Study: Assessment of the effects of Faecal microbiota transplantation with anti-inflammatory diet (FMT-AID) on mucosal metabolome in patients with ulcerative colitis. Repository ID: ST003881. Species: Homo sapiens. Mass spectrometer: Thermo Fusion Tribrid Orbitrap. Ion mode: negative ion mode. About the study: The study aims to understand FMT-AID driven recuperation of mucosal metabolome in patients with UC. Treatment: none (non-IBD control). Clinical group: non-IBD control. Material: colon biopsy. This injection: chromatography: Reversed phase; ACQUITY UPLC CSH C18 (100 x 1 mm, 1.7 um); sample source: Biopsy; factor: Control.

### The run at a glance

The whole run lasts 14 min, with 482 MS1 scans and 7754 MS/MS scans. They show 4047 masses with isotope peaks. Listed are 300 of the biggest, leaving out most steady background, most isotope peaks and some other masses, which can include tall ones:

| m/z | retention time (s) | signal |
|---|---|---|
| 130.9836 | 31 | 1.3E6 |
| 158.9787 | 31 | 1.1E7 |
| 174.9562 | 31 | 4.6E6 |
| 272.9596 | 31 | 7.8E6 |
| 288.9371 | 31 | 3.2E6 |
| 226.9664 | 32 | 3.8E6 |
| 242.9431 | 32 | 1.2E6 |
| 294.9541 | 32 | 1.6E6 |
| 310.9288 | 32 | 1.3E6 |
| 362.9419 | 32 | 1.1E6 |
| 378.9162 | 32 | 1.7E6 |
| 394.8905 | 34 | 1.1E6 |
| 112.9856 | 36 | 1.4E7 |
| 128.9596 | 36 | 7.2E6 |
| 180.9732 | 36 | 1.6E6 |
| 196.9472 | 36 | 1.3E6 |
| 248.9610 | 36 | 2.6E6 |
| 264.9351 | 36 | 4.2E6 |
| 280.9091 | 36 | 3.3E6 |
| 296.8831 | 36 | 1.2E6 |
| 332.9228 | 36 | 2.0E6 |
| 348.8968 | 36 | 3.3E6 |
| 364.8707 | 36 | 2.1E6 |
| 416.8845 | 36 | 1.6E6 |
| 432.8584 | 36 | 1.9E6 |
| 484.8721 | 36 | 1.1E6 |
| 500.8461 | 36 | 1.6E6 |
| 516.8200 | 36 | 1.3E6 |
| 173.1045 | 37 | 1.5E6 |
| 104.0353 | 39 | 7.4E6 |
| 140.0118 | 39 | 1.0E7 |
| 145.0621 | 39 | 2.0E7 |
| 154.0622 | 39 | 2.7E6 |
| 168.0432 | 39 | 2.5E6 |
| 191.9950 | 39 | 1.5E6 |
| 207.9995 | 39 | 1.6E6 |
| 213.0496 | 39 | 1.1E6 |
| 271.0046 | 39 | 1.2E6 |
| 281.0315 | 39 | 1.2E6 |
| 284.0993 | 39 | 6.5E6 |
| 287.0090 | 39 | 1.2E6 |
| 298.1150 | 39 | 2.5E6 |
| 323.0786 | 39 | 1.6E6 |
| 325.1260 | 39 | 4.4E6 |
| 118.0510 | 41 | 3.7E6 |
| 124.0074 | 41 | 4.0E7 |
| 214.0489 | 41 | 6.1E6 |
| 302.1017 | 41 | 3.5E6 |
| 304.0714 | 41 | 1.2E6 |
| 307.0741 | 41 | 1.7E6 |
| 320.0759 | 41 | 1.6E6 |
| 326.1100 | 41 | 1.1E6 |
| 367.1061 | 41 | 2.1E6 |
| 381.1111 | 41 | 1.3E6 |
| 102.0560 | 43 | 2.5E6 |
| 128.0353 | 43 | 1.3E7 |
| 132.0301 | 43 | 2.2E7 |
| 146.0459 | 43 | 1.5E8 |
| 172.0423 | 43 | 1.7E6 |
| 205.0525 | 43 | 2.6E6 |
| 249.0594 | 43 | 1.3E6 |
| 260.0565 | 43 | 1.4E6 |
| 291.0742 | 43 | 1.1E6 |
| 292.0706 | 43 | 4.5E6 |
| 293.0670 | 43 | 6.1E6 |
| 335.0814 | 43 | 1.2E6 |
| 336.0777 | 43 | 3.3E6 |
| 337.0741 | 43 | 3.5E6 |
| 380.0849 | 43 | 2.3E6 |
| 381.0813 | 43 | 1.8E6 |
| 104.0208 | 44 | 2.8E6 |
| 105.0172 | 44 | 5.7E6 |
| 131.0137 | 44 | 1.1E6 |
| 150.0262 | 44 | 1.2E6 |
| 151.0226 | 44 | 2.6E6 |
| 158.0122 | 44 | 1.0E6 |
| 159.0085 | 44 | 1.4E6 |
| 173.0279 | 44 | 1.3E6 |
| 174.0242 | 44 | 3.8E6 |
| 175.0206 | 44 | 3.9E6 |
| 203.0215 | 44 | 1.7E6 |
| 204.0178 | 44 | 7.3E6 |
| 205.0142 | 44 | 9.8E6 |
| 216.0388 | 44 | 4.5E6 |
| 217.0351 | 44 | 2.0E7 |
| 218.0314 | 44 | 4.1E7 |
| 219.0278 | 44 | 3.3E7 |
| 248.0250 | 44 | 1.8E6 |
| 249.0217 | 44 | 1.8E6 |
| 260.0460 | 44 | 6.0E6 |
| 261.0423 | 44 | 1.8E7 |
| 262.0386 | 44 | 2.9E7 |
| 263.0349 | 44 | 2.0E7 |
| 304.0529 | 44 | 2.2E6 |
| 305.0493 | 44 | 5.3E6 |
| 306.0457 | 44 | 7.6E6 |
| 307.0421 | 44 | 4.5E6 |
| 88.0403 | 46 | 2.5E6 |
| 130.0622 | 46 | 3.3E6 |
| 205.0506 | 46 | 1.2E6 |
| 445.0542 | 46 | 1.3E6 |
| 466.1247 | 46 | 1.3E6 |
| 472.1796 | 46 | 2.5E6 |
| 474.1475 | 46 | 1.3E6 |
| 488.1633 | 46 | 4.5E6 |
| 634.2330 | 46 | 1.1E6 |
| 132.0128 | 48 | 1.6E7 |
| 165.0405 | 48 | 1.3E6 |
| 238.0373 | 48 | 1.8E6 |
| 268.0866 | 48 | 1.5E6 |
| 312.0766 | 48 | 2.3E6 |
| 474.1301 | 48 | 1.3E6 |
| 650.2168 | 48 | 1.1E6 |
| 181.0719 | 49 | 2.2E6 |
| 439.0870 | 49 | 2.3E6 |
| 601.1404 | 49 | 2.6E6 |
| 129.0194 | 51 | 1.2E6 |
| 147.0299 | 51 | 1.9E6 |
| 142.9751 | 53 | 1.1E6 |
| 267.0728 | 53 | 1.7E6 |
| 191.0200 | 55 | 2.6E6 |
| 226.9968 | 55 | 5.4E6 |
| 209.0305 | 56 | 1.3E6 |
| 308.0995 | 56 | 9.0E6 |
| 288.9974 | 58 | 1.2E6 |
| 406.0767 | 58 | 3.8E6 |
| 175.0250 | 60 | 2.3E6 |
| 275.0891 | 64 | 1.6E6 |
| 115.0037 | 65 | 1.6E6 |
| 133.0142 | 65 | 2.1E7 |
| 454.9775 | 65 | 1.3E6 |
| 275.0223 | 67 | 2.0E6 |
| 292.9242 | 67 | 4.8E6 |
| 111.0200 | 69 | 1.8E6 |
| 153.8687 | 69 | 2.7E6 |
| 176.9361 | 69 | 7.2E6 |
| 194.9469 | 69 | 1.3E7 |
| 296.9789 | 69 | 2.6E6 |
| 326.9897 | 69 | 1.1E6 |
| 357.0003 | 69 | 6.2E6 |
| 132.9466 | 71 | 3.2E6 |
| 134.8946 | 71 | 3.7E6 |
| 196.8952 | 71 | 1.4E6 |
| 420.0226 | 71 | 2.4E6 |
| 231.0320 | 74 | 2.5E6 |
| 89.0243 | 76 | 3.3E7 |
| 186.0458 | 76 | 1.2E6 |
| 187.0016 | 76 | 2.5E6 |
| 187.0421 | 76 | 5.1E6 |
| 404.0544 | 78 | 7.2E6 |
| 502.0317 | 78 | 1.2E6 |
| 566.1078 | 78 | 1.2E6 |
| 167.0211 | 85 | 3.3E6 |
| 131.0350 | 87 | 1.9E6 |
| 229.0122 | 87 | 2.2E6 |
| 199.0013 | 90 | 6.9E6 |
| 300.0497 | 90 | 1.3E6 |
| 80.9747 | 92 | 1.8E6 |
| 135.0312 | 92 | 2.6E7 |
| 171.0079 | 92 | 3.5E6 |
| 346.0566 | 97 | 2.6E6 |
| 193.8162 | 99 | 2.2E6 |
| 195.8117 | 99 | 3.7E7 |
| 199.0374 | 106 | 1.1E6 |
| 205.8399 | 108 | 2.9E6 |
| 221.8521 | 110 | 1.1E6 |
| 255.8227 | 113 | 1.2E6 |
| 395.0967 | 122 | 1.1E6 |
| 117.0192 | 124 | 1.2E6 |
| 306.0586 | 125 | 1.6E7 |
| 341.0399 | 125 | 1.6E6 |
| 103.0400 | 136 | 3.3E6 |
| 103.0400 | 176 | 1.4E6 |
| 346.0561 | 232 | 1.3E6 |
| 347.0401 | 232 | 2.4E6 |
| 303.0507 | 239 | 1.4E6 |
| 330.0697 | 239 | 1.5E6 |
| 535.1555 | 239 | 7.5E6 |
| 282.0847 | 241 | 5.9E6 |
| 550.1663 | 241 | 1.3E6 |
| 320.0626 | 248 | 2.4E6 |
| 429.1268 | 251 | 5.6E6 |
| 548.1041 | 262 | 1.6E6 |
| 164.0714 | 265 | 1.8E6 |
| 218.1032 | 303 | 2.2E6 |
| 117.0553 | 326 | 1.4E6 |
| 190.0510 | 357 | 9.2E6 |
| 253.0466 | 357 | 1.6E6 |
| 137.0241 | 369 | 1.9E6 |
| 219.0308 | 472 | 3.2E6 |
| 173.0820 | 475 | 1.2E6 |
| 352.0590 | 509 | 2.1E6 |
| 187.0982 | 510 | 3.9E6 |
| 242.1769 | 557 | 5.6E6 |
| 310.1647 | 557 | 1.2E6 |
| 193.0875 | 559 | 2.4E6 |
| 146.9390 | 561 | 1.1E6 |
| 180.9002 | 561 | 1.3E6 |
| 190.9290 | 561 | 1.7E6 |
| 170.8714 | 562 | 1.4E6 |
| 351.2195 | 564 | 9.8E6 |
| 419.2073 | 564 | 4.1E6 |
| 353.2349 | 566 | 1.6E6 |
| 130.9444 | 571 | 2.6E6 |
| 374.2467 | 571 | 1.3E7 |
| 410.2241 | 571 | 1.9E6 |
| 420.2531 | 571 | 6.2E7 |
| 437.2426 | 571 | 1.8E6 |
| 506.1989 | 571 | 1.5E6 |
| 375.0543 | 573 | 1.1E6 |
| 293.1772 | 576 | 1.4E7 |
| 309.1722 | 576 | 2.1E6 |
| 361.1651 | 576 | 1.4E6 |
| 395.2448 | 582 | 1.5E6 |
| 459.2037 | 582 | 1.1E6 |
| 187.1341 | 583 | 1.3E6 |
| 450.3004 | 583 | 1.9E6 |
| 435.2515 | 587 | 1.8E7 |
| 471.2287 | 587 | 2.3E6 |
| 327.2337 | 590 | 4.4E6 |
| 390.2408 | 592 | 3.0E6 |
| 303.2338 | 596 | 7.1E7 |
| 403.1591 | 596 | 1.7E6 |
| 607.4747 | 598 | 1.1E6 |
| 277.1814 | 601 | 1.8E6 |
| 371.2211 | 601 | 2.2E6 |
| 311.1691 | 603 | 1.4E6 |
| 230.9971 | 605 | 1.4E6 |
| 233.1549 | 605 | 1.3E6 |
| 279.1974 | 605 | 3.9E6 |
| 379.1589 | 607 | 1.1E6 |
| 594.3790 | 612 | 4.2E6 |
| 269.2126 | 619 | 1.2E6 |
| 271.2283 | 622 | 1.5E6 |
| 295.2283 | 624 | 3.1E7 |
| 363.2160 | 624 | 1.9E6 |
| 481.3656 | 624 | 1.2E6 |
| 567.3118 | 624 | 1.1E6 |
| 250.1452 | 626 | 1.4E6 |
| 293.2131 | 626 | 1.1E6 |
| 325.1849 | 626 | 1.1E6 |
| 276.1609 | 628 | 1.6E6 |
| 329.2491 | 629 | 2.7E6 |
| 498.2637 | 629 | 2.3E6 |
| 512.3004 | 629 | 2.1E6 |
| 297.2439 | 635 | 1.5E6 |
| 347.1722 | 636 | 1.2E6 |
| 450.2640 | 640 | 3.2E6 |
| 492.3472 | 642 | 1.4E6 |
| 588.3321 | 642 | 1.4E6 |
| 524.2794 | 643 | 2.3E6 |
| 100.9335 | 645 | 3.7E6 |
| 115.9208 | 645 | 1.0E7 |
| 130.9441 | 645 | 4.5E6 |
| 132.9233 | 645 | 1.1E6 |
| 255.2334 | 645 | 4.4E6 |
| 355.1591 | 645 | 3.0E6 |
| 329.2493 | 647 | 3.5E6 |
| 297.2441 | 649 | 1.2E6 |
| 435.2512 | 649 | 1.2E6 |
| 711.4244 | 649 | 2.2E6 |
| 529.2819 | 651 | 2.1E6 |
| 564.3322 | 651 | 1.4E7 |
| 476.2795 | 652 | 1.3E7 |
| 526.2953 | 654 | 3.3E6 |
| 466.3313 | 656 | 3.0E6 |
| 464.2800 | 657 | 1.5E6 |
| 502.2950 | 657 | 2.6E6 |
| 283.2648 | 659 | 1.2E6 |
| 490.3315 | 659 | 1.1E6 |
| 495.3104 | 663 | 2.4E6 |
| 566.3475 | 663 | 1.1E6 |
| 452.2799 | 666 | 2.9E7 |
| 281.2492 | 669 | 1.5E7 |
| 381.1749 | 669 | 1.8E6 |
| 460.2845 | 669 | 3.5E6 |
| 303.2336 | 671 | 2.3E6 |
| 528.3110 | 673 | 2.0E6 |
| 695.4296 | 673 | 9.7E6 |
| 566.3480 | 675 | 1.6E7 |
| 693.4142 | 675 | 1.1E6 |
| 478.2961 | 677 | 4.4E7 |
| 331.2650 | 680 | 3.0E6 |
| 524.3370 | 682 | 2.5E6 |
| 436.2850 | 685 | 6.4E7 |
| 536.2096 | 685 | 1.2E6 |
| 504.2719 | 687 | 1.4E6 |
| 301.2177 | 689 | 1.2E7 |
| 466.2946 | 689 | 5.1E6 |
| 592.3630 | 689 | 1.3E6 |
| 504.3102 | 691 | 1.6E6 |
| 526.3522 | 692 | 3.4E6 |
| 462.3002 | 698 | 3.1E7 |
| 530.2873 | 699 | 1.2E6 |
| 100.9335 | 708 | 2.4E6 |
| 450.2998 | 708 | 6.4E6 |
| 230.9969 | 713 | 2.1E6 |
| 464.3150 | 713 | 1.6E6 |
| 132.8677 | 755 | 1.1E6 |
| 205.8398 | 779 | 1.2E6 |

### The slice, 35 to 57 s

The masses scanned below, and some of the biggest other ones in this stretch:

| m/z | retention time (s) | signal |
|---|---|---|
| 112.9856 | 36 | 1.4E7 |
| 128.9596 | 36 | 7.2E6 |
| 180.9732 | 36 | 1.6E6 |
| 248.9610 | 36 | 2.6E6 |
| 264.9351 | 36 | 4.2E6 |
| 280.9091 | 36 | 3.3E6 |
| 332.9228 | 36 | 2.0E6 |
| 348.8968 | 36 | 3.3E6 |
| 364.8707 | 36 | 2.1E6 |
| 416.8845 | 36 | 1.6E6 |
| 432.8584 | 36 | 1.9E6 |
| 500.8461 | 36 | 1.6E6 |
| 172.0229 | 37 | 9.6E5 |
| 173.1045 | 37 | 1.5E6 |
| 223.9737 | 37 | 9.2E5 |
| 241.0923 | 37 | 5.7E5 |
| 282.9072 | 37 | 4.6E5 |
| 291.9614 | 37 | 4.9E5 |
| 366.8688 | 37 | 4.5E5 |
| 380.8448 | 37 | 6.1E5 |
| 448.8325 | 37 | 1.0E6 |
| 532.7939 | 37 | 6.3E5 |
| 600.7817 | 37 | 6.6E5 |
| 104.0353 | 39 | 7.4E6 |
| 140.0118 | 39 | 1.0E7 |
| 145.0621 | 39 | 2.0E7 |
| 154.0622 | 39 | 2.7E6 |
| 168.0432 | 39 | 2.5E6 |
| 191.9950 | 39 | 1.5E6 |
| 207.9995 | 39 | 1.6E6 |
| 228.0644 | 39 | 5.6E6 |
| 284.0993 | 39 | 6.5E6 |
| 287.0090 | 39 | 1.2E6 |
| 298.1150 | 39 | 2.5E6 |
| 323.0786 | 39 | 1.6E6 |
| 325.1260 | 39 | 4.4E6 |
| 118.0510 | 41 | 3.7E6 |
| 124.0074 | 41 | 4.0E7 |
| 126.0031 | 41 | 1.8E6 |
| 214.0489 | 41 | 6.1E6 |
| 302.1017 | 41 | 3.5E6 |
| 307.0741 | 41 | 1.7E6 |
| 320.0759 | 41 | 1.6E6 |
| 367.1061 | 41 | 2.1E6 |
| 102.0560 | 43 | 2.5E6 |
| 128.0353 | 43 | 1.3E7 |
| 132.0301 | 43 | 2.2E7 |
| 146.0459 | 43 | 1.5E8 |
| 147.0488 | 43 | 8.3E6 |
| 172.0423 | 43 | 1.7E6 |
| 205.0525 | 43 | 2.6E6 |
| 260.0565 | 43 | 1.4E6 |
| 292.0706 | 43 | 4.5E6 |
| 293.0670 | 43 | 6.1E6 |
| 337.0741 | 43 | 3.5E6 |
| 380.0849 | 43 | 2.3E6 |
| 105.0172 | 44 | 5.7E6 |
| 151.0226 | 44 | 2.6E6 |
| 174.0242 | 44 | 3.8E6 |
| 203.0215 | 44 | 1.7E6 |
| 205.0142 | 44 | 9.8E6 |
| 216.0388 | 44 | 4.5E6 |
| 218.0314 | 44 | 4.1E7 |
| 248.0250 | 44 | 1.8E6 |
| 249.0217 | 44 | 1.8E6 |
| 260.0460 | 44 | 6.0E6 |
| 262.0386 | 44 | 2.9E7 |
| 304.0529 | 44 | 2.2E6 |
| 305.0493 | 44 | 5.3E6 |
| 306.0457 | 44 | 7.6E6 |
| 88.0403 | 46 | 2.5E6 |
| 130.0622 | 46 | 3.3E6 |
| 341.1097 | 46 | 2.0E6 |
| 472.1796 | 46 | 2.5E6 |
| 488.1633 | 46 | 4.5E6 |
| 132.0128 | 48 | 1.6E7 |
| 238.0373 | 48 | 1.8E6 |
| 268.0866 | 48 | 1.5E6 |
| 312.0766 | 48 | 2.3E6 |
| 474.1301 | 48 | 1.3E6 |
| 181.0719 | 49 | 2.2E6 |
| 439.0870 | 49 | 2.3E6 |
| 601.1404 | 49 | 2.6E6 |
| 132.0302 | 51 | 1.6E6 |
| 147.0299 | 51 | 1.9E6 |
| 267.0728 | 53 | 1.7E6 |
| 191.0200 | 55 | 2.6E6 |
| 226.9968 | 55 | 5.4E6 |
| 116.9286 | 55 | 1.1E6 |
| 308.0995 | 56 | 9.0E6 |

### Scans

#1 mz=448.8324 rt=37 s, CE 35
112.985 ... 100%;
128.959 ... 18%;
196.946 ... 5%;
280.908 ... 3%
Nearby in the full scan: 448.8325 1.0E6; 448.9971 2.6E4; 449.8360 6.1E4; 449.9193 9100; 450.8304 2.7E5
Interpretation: Likely inorganic or metal-containing ion.

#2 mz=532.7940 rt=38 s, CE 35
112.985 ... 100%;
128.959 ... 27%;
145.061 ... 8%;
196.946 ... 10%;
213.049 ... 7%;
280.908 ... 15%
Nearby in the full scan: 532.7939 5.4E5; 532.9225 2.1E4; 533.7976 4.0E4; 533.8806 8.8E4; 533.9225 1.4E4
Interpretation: Likely inorganic or metal-containing ion.

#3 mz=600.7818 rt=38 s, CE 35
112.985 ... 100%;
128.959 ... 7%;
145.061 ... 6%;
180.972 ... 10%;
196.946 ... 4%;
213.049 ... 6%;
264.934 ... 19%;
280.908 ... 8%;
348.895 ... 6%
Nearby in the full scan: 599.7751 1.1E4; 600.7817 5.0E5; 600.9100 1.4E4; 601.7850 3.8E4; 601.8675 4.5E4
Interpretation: Likely inorganic or metal-containing ion.

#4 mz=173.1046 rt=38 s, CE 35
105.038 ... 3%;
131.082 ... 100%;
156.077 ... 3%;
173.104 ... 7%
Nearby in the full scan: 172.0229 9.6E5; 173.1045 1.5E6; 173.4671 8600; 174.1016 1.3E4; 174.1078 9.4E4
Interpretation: Best structure, with high confidence: Arginine, NC(N)=NCCCC(N)C(=O)O (C6H14N4O2, [M-H]-). Likely class: Carboxylic acids and derivatives.
Chance of each structure for C6H14N4O2 [M-H]-: 0.92 Arginine, NC(N)=NCCCC(N)C(=O)O; 0.08 not listed
Peak formulas, by exact mass: 131.082 = C5H11N2O2- (loss of CH2N2); 173.104 = precursor

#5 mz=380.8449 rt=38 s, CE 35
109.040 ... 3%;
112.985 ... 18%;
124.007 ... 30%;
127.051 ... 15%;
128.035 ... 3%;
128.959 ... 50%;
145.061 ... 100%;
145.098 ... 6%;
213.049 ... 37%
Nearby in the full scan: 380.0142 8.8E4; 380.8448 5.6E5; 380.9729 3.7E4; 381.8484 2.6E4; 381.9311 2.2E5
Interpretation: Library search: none. Formula: undetermined.

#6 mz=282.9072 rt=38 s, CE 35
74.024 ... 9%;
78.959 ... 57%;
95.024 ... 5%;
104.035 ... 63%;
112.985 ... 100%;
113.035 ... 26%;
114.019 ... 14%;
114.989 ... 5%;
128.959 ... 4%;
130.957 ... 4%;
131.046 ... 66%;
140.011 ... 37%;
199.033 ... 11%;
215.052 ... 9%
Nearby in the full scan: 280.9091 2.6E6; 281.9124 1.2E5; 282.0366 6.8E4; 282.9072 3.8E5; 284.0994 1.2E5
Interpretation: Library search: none. Formula: undetermined.

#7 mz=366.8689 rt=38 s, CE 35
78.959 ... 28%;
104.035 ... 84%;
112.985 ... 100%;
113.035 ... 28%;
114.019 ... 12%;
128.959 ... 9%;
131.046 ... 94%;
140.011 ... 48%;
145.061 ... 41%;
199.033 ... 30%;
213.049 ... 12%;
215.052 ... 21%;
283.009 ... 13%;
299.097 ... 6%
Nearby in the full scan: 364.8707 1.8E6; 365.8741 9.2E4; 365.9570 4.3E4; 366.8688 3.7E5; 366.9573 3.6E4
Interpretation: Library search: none. Formula: undetermined.

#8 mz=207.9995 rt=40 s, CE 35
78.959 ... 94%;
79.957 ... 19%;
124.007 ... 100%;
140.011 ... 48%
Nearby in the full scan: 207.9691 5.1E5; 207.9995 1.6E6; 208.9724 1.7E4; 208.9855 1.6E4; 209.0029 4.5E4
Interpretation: Composition C3H8NNaO6P-; not identified further. This ion alone may not settle the call.
Peak formulas, by exact mass: 78.959 = O3P-; 140.011 = C2H7NO4P- (loss of CHNaO2)

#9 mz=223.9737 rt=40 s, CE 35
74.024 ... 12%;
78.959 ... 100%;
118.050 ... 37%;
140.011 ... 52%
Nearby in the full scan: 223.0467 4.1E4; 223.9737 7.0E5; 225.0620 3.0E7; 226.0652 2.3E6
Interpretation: Likely inorganic or metal-containing ion. This scan alone may not settle the call.

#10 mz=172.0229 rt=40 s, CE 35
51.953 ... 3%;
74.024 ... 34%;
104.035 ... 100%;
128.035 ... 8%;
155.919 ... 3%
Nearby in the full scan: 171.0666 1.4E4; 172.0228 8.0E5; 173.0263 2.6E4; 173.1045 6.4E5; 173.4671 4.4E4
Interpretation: [M-H+HCOONa]- of C3H7NO3, probably SERINE, NC(CO)C(=O)O. This ion alone may not settle the call.
Peak formulas, by exact mass: 74.024 = C2H4NO2- glycinate; 104.035 = C3H6NO3- (loss of CHNaO2)

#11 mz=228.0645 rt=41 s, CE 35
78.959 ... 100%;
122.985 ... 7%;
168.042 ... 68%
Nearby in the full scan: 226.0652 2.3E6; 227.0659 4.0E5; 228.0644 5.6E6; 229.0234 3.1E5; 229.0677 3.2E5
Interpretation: [M+HCOO]- of C5H14NO4P, probably Phosphocholine, C[N+](C)(C)CCOP(=O)([O-])O.
Chance of each structure: 0.88 Phosphocholine, C[N+](C)(C)CCOP(=O)([O-])O as [M+HCOO]-; 0.03 Demanyl phosphate, CN(C)CCOP(=O)(O)O as [M+CH3COO]-; 0.09 not listed
Peak formulas, by exact mass: 78.959 = O3P- metaphosphate; 122.985 = C2H4O4P-; 168.042 = C4H11NO4P- (loss of C2H4O2)

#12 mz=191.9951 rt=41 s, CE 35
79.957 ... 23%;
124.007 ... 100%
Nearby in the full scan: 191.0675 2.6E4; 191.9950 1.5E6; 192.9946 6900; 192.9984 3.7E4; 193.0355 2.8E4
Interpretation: [M-H+HCOONa]- of C2H7NO3S, probably Taurine, NCCS(=O)(=O)O. This ion alone may not settle the call.
Peak formulas, by exact mass: 124.007 = C2H6NO3S- taurine

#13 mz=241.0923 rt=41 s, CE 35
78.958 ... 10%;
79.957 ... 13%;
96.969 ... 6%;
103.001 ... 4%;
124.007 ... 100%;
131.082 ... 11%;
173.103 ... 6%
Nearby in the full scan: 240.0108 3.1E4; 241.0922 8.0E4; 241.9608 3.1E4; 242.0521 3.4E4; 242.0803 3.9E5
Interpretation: Appears at about the same time as scan 4, and the two masses fit one molecule, C6H14N4O2, as [M-H]- there and [M-H+HCOONa]- here. The ion is then C7H14N4NaO4-.

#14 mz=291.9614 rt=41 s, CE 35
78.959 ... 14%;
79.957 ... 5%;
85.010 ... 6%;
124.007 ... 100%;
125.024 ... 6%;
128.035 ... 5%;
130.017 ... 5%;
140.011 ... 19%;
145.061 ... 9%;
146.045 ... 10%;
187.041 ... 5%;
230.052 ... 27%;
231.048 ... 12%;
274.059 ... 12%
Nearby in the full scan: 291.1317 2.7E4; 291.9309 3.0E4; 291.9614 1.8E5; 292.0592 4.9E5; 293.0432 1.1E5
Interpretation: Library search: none. Formula candidates: C10H8Cl2NO3S- 0.12. The spectrum may be mixed.

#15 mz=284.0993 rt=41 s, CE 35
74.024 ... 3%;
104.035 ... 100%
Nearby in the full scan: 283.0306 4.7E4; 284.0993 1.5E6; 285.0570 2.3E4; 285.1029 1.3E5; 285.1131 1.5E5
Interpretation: C9H18NO9-; most likely C9H19NO9 as [M-H]-. No structure assigned.
Chance of each structure: 0.16 NC(CO)C(=O)OC(O)C(O)C(O)C(O)C(O)CO as [M-H]- (in silico); 0.07 NC(CO)C(=O)OCC(O)C(O)C(O)CO as [M+HCOO]-; 0.77 not listed
Peak formulas, by exact mass: 104.035 = C3H6NO3-

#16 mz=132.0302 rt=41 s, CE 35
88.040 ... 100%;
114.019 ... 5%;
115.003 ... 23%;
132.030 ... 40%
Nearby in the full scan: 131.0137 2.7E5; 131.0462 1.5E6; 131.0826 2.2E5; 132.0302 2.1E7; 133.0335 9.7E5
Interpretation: [M-H]- of C4H7NO4; best candidate, uncertain: Aspartic acid, NC(CC(=O)O)C(=O)O.
Chance of each structure for C4H7NO4 [M-H]-: 0.55 Aspartic acid, NC(CC(=O)O)C(=O)O; 0.45 not listed
Peak formulas, by exact mass: 88.040 = C3H6NO2- (loss of CO2); 114.019 = C4H4NO3- (loss of H2O); 115.003 = C4H3O4- (loss of NH3); 132.030 = precursor

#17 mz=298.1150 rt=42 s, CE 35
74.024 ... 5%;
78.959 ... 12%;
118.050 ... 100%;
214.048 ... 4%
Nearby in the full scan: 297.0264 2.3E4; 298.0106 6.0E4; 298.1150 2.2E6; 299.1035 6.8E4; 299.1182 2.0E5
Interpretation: Composition C10H20NO9-; not identified further. This scan alone may not settle the call.
Chance of each structure for C9H19NO7 [M+HCOO]-: 0.14 CC(O)C(N)C(=O)OCC(O)C(O)C(O)CO (in silico); 0.86 not listed
Peak formulas, by exact mass: 74.024 = C2H4NO2-; 118.050 = C4H8NO3-

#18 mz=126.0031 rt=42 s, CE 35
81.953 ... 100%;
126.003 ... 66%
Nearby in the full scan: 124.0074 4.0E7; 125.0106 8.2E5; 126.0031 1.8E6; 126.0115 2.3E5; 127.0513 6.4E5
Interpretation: Likely inorganic or metal-containing ion.

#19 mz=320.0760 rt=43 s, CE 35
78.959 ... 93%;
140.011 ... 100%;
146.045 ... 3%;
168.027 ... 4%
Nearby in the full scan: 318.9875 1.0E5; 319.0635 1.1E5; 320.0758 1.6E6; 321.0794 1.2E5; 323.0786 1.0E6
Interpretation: C9H19ClNO9-; most likely C9H19NO9 as [M+Cl]-. No structure assigned. This ion alone may not settle the call.
Peak formulas, by exact mass: 78.959 = CClO2-; 140.011 = C3H7ClNO3-

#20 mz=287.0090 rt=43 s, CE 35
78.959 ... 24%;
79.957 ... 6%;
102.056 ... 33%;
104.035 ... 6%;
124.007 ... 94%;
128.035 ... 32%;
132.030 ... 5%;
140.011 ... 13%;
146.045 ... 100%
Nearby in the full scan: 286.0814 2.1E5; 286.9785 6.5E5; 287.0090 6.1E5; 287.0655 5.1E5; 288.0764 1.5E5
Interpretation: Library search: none. Formula: undetermined. The spectrum may be mixed.

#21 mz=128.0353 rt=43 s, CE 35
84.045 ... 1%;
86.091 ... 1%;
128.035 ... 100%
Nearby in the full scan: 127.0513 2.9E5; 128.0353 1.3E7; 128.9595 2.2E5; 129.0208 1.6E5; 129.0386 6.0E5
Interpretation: Composition C5H6NO3-; not identified further. This scan alone may not settle the call.
Peak formulas, by exact mass: 84.045 = C4H6NO- (loss of CO2); 128.035 = precursor

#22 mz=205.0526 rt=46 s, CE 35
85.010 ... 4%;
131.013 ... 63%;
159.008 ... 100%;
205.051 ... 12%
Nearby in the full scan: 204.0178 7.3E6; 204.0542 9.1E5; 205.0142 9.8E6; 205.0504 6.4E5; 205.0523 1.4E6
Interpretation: Best ion formula, uncertain: C11H9O4-. The spectrum may be mixed.

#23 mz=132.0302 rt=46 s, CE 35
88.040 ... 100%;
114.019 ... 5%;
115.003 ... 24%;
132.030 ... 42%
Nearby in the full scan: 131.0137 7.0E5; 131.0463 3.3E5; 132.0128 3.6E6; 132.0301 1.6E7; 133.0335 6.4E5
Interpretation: [M-H]- of C4H7NO4; best candidate, uncertain: Aspartic acid, NC(CC(=O)O)C(=O)O.
Chance of each structure for C4H7NO4 [M-H]-: 0.55 Aspartic acid, NC(CC(=O)O)C(=O)O; 0.45 not listed
Peak formulas, by exact mass: 88.040 = C3H6NO2- (loss of CO2); 114.019 = C4H4NO3- (loss of H2O); 115.003 = C4H3O4- (loss of NH3); 132.030 = precursor

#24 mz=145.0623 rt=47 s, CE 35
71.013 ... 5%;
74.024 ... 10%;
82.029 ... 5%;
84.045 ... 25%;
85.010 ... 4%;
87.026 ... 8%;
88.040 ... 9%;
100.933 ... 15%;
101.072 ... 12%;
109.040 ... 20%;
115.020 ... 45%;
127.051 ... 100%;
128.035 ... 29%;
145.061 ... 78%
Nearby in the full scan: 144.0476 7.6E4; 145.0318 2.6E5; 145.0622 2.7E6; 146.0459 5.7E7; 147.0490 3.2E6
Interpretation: [M-H]- of C5H10N2O3, probably Glutamine, NC(=O)CCC(N)C(=O)O.
Chance of each structure for C5H10N2O3 [M-H]-: 0.81 Glutamine, NC(=O)CCC(N)C(=O)O; 0.19 not listed
Peak formulas, by exact mass: 71.013 = C3H3O2- (loss of C2H6N2O); 74.024 = C2H4NO2- glycinate; 82.029 = C4H4NO- (loss of CH5NO2); 84.045 = C4H6NO- (loss of CH3NO2); 88.040 = C3H6NO2- (loss of C2H3NO); 101.072 = C4H9N2O- (loss of CO2); 109.040 = C5H5N2O- (loss of 2 H2O); 127.051 = C5H7N2O2- (loss of H2O); 128.035 = C5H6NO3- (loss of NH3); 145.061 = precursor

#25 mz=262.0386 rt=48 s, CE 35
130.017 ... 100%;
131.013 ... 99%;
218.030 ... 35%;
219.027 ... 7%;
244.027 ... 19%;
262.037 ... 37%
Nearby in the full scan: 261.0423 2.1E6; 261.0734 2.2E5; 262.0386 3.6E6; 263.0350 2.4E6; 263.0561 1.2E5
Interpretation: Likely metal adduct ion.

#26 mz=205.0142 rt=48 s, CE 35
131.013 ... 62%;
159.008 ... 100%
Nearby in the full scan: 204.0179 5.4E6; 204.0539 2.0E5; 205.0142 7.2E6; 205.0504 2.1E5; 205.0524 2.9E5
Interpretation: Likely inorganic or metal-containing ion. This scan alone may not settle the call.

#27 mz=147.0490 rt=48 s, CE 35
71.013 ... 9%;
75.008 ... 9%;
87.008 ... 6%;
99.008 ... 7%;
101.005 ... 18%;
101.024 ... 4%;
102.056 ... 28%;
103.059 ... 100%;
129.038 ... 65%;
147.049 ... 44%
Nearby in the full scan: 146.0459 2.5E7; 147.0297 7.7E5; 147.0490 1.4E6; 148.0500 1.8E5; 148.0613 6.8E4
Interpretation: Composition C5H8NO4-; not identified further. The selected precursor is its M+1 isotope peak.

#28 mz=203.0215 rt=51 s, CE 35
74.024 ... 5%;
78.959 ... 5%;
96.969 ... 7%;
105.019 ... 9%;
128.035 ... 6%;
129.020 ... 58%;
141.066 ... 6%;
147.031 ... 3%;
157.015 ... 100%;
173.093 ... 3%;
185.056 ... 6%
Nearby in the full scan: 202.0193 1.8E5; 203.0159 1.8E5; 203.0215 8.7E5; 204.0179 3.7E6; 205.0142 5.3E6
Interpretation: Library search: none. Formula: undetermined. Precursor loses CH2O2 to 157.015, C2H2O3 to 129.020.

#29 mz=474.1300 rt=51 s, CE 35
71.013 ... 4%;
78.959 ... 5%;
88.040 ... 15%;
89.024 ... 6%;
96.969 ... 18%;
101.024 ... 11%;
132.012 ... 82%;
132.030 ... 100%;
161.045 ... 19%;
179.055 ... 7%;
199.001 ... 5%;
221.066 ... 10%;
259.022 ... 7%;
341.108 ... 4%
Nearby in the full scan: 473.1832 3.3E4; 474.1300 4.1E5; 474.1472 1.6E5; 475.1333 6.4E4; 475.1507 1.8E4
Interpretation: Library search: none. Formula: undetermined.

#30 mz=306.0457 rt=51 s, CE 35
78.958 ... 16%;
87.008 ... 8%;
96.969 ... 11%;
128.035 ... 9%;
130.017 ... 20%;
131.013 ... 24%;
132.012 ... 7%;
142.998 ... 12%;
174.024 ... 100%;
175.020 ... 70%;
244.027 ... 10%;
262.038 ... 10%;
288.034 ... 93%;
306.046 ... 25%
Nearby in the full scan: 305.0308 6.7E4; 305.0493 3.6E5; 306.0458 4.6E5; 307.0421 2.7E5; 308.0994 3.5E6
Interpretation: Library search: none. Formula: undetermined. Precursor loses H2O to 288.034.

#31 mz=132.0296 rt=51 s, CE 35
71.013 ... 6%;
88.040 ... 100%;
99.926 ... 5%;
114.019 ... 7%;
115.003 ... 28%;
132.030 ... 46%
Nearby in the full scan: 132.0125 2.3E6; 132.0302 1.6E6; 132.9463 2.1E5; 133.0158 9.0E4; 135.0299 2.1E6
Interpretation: [M-H]- of C4H7NO4; best candidate, uncertain: Aspartic acid, NC(CC(=O)O)C(=O)O. Likely class: Carboxylic acids and derivatives. The spectrum may be mixed.
Chance of each structure for C4H7NO4 [M-H]-: 0.55 Aspartic acid, NC(CC(=O)O)C(=O)O; 0.45 not listed
Peak formulas, by exact mass: 71.013 = C3H3O2- (loss of CH3NO2); 88.040 = C3H6NO2- (loss of CO2); 114.019 = C4H4NO3- (loss of H2O); 115.003 = C4H3O4- (loss of NH3); 132.030 = precursor

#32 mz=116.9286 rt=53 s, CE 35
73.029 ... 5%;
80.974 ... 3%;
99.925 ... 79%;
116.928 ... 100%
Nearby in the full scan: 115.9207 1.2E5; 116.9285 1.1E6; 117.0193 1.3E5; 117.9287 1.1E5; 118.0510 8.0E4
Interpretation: Likely inorganic or metal-containing ion. This scan alone may not settle the call.

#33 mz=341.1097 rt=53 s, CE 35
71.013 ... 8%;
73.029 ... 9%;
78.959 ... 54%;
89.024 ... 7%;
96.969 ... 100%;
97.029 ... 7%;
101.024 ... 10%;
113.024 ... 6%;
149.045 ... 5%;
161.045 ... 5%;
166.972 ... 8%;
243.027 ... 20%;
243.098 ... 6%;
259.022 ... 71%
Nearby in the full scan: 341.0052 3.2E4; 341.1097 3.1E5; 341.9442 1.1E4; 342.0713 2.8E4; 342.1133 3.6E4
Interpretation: Best ion formula, uncertain: C12H21O11-. Much of the strong signal is not assigned to this ion.

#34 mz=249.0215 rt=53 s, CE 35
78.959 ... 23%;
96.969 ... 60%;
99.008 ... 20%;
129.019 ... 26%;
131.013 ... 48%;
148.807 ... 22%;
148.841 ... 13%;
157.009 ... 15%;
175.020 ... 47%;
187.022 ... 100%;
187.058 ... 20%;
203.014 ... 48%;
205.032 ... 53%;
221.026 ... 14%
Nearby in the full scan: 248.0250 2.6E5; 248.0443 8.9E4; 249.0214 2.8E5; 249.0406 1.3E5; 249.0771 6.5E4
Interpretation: Best ion formula, uncertain: C4H13N2O6S2-. This scan alone may not settle the call. Much of the strong signal is not assigned to this ion.

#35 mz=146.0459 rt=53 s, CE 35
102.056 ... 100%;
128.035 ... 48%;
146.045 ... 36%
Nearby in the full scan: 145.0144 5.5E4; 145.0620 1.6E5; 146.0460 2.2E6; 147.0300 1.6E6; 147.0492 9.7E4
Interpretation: [M-H]- of C5H9NO4; a weak lead is glutamic acid, NC(CCC(=O)O)C(=O)O or something close to it.
Chance of each structure for C5H9NO4 [M-H]-: 0.41 glutamic acid, NC(CCC(=O)O)C(=O)O; 0.14 threo-beta-Methylaspartic acid, CC(C(=O)O)C(N)C(=O)O; 0.45 not listed
Peak formulas, by exact mass: 102.056 = C4H8NO2- (loss of CO2); 128.035 = C5H6NO3- (loss of H2O); 146.045 = precursor

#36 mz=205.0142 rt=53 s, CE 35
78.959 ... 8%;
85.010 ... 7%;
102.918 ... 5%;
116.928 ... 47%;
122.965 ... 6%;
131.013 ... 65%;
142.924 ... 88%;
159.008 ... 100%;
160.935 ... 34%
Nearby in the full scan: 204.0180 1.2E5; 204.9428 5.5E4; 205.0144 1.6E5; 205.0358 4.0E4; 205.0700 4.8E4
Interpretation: Likely inorganic or metal-containing ion. This scan alone may not settle the call. The spectrum may be mixed.

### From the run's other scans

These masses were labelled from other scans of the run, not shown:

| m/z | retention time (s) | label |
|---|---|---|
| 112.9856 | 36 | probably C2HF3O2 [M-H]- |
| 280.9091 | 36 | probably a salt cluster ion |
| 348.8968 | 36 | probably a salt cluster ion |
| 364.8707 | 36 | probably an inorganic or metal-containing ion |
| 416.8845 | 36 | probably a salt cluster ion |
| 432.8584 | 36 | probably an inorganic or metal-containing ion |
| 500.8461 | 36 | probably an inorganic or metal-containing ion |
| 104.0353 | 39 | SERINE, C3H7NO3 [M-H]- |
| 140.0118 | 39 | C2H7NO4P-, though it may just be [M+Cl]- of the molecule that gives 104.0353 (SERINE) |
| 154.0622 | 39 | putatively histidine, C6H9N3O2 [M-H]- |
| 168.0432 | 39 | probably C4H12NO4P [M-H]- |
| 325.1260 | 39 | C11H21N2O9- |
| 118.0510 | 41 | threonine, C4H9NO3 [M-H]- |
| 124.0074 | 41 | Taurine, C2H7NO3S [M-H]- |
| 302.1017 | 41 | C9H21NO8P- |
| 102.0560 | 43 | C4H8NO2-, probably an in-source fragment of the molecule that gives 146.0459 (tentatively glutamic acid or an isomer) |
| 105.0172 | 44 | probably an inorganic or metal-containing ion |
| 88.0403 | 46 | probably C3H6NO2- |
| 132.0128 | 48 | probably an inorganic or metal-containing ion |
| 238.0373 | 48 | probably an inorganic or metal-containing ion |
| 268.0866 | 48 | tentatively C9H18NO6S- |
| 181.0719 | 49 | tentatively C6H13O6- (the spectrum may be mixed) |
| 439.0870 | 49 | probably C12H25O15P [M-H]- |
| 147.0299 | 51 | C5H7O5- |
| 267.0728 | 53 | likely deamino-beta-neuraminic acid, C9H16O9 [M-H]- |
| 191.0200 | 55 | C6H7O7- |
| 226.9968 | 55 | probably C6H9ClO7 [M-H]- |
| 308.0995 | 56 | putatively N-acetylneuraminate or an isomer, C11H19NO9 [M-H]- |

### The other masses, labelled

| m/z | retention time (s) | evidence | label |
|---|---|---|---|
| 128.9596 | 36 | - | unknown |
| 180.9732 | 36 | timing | probably [M-H+HCOONa]- of the molecule that gives 112.9856 (C2HF3O2) |
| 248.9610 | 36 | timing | probably [2M+Na-2H]- of the molecule that gives 112.9856 (C2HF3O2) |
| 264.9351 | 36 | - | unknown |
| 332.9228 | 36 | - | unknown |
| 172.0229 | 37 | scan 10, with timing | probably [M-H+HCOONa]- of the molecule that gives 104.0353 (SERINE) |
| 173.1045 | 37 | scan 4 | Arginine, C6H14N4O2 [M-H]- |
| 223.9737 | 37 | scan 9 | probably an inorganic or metal-containing ion |
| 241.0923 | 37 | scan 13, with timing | probably [M-H+HCOONa]- of the molecule that gives 173.1045 (Arginine) |
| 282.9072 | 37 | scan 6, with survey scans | probably an isotope peak of 280.9091 |
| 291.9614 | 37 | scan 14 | unknown |
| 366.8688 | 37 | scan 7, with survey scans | probably an isotope peak of 364.8707 |
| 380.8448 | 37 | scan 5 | unknown |
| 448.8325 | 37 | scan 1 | probably an inorganic or metal-containing ion |
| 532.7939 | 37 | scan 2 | probably an inorganic or metal-containing ion |
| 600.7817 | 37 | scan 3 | probably an inorganic or metal-containing ion |
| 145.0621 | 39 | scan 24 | likely Glutamine, C5H10N2O3 [M-H]- |
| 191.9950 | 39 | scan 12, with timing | probably [M-H+HCOONa]- of the molecule that gives 124.0074 (Taurine) |
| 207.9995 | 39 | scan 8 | probably C3H8NNaO6P- |
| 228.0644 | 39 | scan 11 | likely Phosphocholine, C5H14NO4P [M+HCOO]- |
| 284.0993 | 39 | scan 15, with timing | probably [M-H]- of the molecule that gives 320.0759 (C9H19NO9) |
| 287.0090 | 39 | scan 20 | unknown |
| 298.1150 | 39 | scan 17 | probably C10H20NO9- |
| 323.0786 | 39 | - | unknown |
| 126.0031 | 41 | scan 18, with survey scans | probably an isotope peak of 124.0074 |
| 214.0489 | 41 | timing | probably [M+HCOO]- of the molecule that gives 168.0432 (C4H12NO4P) |
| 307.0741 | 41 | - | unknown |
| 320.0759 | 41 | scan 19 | probably C9H19NO9 [M+Cl]- |
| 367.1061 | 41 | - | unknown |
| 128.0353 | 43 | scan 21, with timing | C5H6NO3-, probably an in-source fragment of the molecule that gives 146.0459 (tentatively glutamic acid or an isomer) |
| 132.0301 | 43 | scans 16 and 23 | tentatively Aspartic acid, C4H7NO4 [M-H]- |
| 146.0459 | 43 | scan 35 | tentatively glutamic acid or an isomer, C5H9NO4 [M-H]- |
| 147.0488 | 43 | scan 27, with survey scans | probably an isotope peak of 146.0459 |
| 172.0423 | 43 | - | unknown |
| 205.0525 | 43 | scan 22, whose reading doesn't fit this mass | unknown |
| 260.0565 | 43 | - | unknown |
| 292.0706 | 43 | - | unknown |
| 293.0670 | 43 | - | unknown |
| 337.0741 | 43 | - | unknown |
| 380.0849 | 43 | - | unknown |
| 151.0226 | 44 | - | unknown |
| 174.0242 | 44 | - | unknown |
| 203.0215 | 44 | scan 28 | unknown |
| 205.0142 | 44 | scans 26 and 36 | probably an inorganic or metal-containing ion |
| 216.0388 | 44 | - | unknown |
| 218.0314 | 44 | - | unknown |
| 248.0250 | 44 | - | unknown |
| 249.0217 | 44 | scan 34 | tentatively C4H13N2O6S2- (the spectrum may be mixed) |
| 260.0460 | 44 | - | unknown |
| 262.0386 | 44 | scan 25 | probably a metal adduct ion |
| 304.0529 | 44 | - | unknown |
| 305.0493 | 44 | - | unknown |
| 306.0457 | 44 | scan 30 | unknown |
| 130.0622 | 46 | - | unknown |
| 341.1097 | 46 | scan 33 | tentatively C12H21O11- (the spectrum may be mixed) |
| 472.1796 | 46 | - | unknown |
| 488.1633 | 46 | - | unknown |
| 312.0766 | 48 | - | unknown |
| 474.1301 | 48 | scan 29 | unknown |
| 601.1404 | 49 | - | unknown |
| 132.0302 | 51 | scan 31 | tentatively Aspartic acid, C4H7NO4 [M-H]- (the spectrum may be mixed) |
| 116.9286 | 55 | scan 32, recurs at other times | probably an inorganic or metal-containing ion (perhaps background, or a peak's tail) |

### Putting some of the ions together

- At 36 s, 3 masses probably come from one molecule, C2HF3O2: 112.9856 [M-H]-, 180.9732 [M-H+HCOONa]- and 248.9610 [2M+Na-2H]-.
- At 37 s, 2 masses probably come from one molecule, Arginine (C6H14N4O2): 173.1045 [M-H]- and 241.0923 [M-H+HCOONa]-.
- At 39 s, 2 masses probably come from one molecule, SERINE (C3H7NO3): 104.0353 [M-H]- and 172.0229 [M-H+HCOONa]-.
- At 39 s, 2 masses probably come from one molecule, C4H12NO4P: 168.0432 [M-H]- and 214.0489 [M+HCOO]-.
- At 41 s, 2 masses probably come from one molecule, Taurine (C2H7NO3S): 124.0074 [M-H]- and 191.9950 [M-H+HCOONa]-.
- At 41 s, 2 masses probably come from one molecule, C9H19NO9: 320.0759 [M+Cl]- and 284.0993 [M-H]-.
- At 43 s, 3 masses probably come from one molecule, tentatively glutamic acid or an isomer (C5H9NO4): 146.0459 [M-H]-, 102.0560 fragment and 128.0353 fragment.